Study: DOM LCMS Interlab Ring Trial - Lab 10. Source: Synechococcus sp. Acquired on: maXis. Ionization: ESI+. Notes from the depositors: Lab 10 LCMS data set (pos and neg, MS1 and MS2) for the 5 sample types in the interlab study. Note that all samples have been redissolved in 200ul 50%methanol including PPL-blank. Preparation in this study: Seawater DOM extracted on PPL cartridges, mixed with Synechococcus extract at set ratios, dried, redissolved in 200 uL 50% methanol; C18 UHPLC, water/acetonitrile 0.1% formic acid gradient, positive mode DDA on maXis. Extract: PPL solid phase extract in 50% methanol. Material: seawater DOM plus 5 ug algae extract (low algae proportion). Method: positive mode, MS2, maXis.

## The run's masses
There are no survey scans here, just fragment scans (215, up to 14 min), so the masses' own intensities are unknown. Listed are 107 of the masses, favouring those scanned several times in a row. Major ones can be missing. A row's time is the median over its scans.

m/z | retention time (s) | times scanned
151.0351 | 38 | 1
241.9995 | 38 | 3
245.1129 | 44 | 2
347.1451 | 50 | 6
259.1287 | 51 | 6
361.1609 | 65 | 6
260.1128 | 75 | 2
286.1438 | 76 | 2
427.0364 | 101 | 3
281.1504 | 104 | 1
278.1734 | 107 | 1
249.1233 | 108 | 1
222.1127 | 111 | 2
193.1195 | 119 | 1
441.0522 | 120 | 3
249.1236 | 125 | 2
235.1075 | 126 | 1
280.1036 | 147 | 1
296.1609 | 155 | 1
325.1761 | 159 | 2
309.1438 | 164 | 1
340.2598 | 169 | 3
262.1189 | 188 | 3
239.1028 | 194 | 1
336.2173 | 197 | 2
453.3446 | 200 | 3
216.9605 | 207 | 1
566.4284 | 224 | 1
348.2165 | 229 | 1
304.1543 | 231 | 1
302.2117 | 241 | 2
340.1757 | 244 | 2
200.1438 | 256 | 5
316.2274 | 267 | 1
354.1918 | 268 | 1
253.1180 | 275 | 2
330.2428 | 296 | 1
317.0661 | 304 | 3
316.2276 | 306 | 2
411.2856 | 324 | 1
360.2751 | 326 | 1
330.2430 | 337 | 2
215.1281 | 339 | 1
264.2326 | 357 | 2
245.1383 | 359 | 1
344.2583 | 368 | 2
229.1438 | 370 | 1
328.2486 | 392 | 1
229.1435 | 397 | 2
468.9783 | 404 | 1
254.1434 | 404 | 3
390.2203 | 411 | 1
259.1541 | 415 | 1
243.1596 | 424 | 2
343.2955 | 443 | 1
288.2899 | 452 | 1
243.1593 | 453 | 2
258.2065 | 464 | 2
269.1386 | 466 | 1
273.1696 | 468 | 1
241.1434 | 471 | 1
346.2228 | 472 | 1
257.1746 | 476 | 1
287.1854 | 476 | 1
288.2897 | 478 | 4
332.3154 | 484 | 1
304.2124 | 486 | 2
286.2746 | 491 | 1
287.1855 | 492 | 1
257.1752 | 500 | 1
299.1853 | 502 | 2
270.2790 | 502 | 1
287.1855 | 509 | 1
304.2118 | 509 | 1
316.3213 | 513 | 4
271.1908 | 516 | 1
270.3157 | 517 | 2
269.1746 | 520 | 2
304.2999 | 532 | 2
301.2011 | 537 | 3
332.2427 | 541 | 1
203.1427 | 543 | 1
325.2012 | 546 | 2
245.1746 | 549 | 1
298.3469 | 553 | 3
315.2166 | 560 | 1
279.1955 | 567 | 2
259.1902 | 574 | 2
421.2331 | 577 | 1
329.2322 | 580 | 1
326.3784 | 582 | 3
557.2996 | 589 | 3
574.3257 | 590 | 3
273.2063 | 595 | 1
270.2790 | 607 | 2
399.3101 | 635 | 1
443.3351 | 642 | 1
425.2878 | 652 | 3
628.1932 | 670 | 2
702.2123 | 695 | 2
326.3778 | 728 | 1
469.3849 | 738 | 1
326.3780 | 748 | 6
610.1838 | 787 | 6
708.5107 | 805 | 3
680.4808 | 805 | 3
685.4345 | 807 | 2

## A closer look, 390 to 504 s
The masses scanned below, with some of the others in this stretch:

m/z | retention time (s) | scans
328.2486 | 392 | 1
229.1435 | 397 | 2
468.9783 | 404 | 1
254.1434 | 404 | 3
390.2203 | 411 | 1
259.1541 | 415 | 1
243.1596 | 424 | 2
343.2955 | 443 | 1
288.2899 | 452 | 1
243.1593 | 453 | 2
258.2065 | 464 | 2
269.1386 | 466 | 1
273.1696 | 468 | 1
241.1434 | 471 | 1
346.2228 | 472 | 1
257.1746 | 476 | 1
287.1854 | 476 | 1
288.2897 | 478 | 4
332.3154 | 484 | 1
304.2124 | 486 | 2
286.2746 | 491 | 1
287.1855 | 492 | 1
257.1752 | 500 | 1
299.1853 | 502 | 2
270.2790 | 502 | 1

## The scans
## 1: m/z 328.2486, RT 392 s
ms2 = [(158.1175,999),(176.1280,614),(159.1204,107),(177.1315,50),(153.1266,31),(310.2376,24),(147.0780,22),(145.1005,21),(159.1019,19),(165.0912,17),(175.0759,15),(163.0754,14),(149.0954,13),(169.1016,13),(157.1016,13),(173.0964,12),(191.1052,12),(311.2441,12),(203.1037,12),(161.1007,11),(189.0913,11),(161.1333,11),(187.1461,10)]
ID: [M+H]+ of C18H33NO4; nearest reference CC(C)CC1NC(=O)CCCCCCCC(C)OC(=O)CC1O, or a close isomer.
Peak formulas, by exact mass: m/z 158.1175 C8H16NO2+; m/z 176.1280 C8H18NO3+; m/z 310.2376 C18H32NO3+

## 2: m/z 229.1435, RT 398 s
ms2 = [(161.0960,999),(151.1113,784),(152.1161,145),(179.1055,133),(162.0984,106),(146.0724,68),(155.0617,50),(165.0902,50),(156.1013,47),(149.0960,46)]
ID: Ion C12H21O4+, likely [M+H]+ of C12H20O4; structure open. Confidence 0.95.
Peak formulas, by exact mass: m/z 149.0960 C10H13O+; m/z 151.1113 C10H15O+; m/z 161.0960 C11H13O+; m/z 165.0902 C10H13O2+; m/z 179.1055 C11H15O2+

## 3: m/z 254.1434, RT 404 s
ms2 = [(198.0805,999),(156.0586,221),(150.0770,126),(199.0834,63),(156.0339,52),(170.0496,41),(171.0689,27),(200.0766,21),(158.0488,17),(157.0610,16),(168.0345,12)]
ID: Putatively Irgarol (C11H19N5S, [M+H]+): CSc1nc(NC2CC2)nc(NC(C)(C)C)n1.
Peak formulas, by exact mass: m/z 150.0770 C6H8N5+; m/z 156.0586 C6H10N3S+; m/z 170.0496 C5H8N5S+; m/z 171.0689 C6H11N4S+; m/z 198.0805 C7H12N5S+

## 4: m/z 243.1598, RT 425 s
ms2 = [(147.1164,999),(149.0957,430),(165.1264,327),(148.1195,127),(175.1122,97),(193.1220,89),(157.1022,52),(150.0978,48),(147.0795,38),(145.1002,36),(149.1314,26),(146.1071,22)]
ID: Ion C13H23O4+, likely [M+H]+ of C13H22O4; structure open. Confidence 0.94.
Peak formulas, by exact mass: m/z 147.1164 C11H15+; m/z 149.0957 C10H13O+; m/z 165.1264 C11H17O+; m/z 193.1220 C12H17O2+

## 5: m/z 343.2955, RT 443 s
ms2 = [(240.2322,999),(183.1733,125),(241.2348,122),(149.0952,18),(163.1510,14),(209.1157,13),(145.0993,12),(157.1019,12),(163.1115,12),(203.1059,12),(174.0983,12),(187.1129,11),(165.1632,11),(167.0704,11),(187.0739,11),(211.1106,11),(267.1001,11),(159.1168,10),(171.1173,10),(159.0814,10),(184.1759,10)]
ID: Ion formula C19H39N2O3+; adduct and structure open. Confidence 1.00.
Peak formulas, by exact mass: m/z 183.1733 C12H23O+; m/z 240.2322 C15H30NO+

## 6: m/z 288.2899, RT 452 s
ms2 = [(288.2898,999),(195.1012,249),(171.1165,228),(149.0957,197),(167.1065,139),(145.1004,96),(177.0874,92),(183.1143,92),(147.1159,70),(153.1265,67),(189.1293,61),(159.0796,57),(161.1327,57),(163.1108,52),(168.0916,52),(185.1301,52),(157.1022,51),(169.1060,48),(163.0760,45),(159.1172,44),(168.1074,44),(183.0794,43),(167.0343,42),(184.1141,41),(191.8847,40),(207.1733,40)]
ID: Tentative composition C17H38NO2+.

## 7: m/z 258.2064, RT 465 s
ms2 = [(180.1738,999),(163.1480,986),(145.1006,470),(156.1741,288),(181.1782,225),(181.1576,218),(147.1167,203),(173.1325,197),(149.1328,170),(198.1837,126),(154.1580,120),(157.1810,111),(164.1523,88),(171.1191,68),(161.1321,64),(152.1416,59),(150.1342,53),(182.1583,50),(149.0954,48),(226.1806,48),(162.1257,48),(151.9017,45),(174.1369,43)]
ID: Ion C14H28NO3+, likely [M+H]+ of C14H27NO3; structure open. Confidence 0.77.
Peak formulas, by exact mass: m/z 145.1006 C11H13+; m/z 147.1167 C11H15+; m/z 149.1328 C11H17+; m/z 154.1580 C10H20N+; m/z 156.1741 C10H22N+; m/z 161.1321 C12H17+; m/z 163.1480 C12H19+; m/z 173.1325 C13H17+; m/z 180.1738 C12H22N+; m/z 181.1576 C12H21O+; m/z 198.1837 C12H24NO+; m/z 226.1806 C13H24NO2+

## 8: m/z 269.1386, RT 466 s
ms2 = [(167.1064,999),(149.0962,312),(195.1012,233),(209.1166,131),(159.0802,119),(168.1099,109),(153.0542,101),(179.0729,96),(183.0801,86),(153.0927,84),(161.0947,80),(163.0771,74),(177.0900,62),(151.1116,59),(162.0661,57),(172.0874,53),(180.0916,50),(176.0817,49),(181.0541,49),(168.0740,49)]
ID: Ion C14H21O5+, likely [M+H]+ of C14H20O5; structure open. Confidence 0.94.
Peak formulas, by exact mass: m/z 149.0962 C10H13O+; m/z 151.1116 C10H15O+; m/z 153.0542 C8H9O3+; m/z 159.0802 C11H11O+; m/z 161.0947 C11H13O+; m/z 167.1064 C10H15O2+; m/z 177.0900 C11H13O2+; m/z 183.0801 C13H11O+; m/z 195.1012 C11H15O3+; m/z 209.1166 C12H17O3+

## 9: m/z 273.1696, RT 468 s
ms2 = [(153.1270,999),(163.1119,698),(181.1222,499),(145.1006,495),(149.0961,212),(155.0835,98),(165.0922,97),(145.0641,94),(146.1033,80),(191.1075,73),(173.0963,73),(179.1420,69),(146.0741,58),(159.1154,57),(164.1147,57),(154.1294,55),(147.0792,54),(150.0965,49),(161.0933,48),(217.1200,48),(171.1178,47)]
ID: Ion C14H25O5+, likely [M+H]+ of C14H24O5; structure open. Confidence 0.98.
Peak formulas, by exact mass: m/z 145.0641 C10H9O+; m/z 145.1006 C11H13+; m/z 147.0792 C10H11O+; m/z 149.0961 C10H13O+; m/z 153.1270 C10H17O+; m/z 159.1154 C12H15+; m/z 163.1119 C11H15O+; m/z 173.0963 C12H13O+; m/z 179.1420 C12H19O+; m/z 181.1222 C11H17O2+

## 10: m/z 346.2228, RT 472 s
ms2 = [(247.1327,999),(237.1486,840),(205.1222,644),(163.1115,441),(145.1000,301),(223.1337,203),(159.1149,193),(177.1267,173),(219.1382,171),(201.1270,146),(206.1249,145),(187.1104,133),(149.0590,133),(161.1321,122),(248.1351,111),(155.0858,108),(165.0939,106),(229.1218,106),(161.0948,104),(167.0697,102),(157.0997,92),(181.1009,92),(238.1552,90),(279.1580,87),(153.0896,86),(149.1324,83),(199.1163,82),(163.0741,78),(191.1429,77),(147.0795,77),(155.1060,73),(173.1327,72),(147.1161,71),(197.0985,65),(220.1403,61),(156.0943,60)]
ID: Small ions: 155.1060 C9H15O2+, 149.1324 C11H17+, 147.1161 C11H15+, 145.1000 C11H13+. Candidate ion formulas, none certain: C17H32NO6+ 0.49.

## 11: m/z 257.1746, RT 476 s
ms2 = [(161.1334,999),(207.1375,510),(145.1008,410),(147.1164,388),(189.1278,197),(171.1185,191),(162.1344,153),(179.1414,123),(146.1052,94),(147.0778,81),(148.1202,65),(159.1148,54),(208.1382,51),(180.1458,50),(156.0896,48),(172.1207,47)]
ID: Tentative composition C14H25O4+. This spectrum alone may not be enough to confirm it.

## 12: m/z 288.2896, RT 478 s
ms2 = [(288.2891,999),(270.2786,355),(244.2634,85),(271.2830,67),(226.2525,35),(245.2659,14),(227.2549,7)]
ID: Ion formula C17H38NO2+; adduct and structure open. Confidence 1.00.
Peak formulas, by exact mass: m/z 226.2525 C15H32N+; m/z 244.2634 C15H34NO+; m/z 270.2786 C17H36NO+; m/z 288.2891 C17H38NO2+ precursor
Possible structures for C17H37NO2 [M+H]+ (probability): 34% 1-[1-hydroxyethyl(tridecyl)amino]ethanol, CCCCCCCCCCCCCN(C(C)O)C(C)O; 66% none of these

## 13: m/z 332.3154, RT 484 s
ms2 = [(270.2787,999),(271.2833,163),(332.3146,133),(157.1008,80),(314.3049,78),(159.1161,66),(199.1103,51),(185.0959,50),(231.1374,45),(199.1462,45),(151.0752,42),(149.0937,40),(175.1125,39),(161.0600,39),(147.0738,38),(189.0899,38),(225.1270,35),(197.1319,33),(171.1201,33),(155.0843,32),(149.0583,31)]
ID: Candidate ion formulas, none certain: C19H42NO3+ 0.86. If C19H42NO3+: fragment formulas: 314.3049 C19H40NO2+, 270.2787 C17H36NO+.

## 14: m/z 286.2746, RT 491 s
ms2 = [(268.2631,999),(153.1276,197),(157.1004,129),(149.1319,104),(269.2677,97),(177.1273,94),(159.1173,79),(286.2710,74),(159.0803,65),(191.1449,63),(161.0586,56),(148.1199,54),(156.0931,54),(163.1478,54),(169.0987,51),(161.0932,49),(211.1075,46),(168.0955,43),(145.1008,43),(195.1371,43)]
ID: Ion formula C17H36NO2+; adduct and structure open. Confidence 0.97.
Peak formulas, by exact mass: m/z 149.1319 C11H17+; m/z 153.1276 C10H17O+; m/z 268.2631 C17H34NO+; m/z 286.2710 C17H36NO2+ precursor

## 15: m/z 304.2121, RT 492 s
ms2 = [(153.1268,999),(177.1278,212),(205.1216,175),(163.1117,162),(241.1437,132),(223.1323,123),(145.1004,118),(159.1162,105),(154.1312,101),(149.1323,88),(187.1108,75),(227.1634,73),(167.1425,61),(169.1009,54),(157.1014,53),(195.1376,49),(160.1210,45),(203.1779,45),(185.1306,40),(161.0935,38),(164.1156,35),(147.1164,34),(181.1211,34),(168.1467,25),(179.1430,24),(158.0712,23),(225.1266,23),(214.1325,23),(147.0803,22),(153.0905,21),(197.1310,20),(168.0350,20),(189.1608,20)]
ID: Ion C15H30NO5+, likely [M+NH4]+ of C15H26O5; structure open. Confidence 0.94.
Peak formulas, by exact mass: m/z 145.1004 C11H13+; m/z 149.1323 C11H17+; m/z 153.1268 C10H17O+; m/z 157.1014 C12H13+; m/z 159.1162 C12H15+; m/z 163.1117 C11H15O+; m/z 167.1425 C11H19O+; m/z 187.1108 C13H15O+; m/z 195.1376 C12H19O2+; m/z 205.1216 C13H17O2+; m/z 223.1323 C13H19O3+; m/z 227.1634 C13H23O3+; m/z 241.1437 C13H21O4+

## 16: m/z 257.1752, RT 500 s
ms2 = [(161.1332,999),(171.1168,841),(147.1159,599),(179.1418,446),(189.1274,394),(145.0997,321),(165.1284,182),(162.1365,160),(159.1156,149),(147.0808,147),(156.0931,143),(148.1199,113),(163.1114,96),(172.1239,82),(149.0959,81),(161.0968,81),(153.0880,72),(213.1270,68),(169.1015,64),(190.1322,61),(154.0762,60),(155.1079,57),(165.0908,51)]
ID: Unassigned.

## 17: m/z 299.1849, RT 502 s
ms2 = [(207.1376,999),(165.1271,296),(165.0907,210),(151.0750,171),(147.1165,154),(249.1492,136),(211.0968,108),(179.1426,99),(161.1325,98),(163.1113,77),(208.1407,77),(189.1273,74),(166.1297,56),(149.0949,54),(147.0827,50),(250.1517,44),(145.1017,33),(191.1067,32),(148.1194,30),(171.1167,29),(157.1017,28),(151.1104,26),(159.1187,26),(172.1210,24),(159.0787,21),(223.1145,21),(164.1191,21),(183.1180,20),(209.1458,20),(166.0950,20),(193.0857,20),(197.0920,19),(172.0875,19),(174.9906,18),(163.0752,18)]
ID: Ion C16H27O5+, likely [M+H]+ of C16H26O5; structure open. Confidence 0.98.
Peak formulas, by exact mass: m/z 147.1165 C11H15+; m/z 149.0949 C10H13O+; m/z 151.0750 C9H11O2+; m/z 161.1325 C12H17+; m/z 163.1113 C11H15O+; m/z 165.0907 C10H13O2+; m/z 165.1271 C11H17O+; m/z 179.1426 C12H19O+; m/z 189.1273 C13H17O+; m/z 207.1376 C13H19O2+; m/z 211.0968 C11H15O4+

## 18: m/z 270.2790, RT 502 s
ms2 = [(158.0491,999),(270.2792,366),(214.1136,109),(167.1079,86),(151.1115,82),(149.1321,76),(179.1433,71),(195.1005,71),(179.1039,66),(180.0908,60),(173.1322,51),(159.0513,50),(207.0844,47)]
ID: No annotation.

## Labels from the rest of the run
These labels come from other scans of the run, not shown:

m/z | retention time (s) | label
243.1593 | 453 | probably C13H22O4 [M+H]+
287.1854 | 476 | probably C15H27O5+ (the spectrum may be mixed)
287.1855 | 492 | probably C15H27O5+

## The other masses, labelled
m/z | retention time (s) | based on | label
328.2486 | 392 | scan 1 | tentatively CC(C)CC1NC(=O)CCCCCCCC(C)OC(=O)CC1O or an isomer, C18H33NO4 [M+H]+
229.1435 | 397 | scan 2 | probably C12H20O4 [M+H]+
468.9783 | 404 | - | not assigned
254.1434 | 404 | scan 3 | putatively Irgarol, C11H19N5S [M+H]+
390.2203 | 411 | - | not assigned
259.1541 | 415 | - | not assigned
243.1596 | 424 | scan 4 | probably C13H22O4 [M+H]+
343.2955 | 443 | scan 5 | C19H39N2O3+
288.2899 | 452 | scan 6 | tentatively C17H38NO2+
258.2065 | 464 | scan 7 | probably C14H27NO3 [M+H]+
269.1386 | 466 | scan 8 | probably C14H20O5 [M+H]+
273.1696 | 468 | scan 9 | probably C14H24O5 [M+H]+
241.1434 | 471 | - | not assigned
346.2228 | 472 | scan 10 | not assigned
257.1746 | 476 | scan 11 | tentatively C14H25O4+
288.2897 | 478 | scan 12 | C17H38NO2+
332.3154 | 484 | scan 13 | not assigned
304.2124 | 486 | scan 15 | probably C15H26O5 [M+NH4]+
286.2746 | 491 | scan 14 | C17H36NO2+
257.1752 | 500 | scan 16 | not assigned
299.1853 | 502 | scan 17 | probably C16H26O5 [M+H]+
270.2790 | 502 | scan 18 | not assigned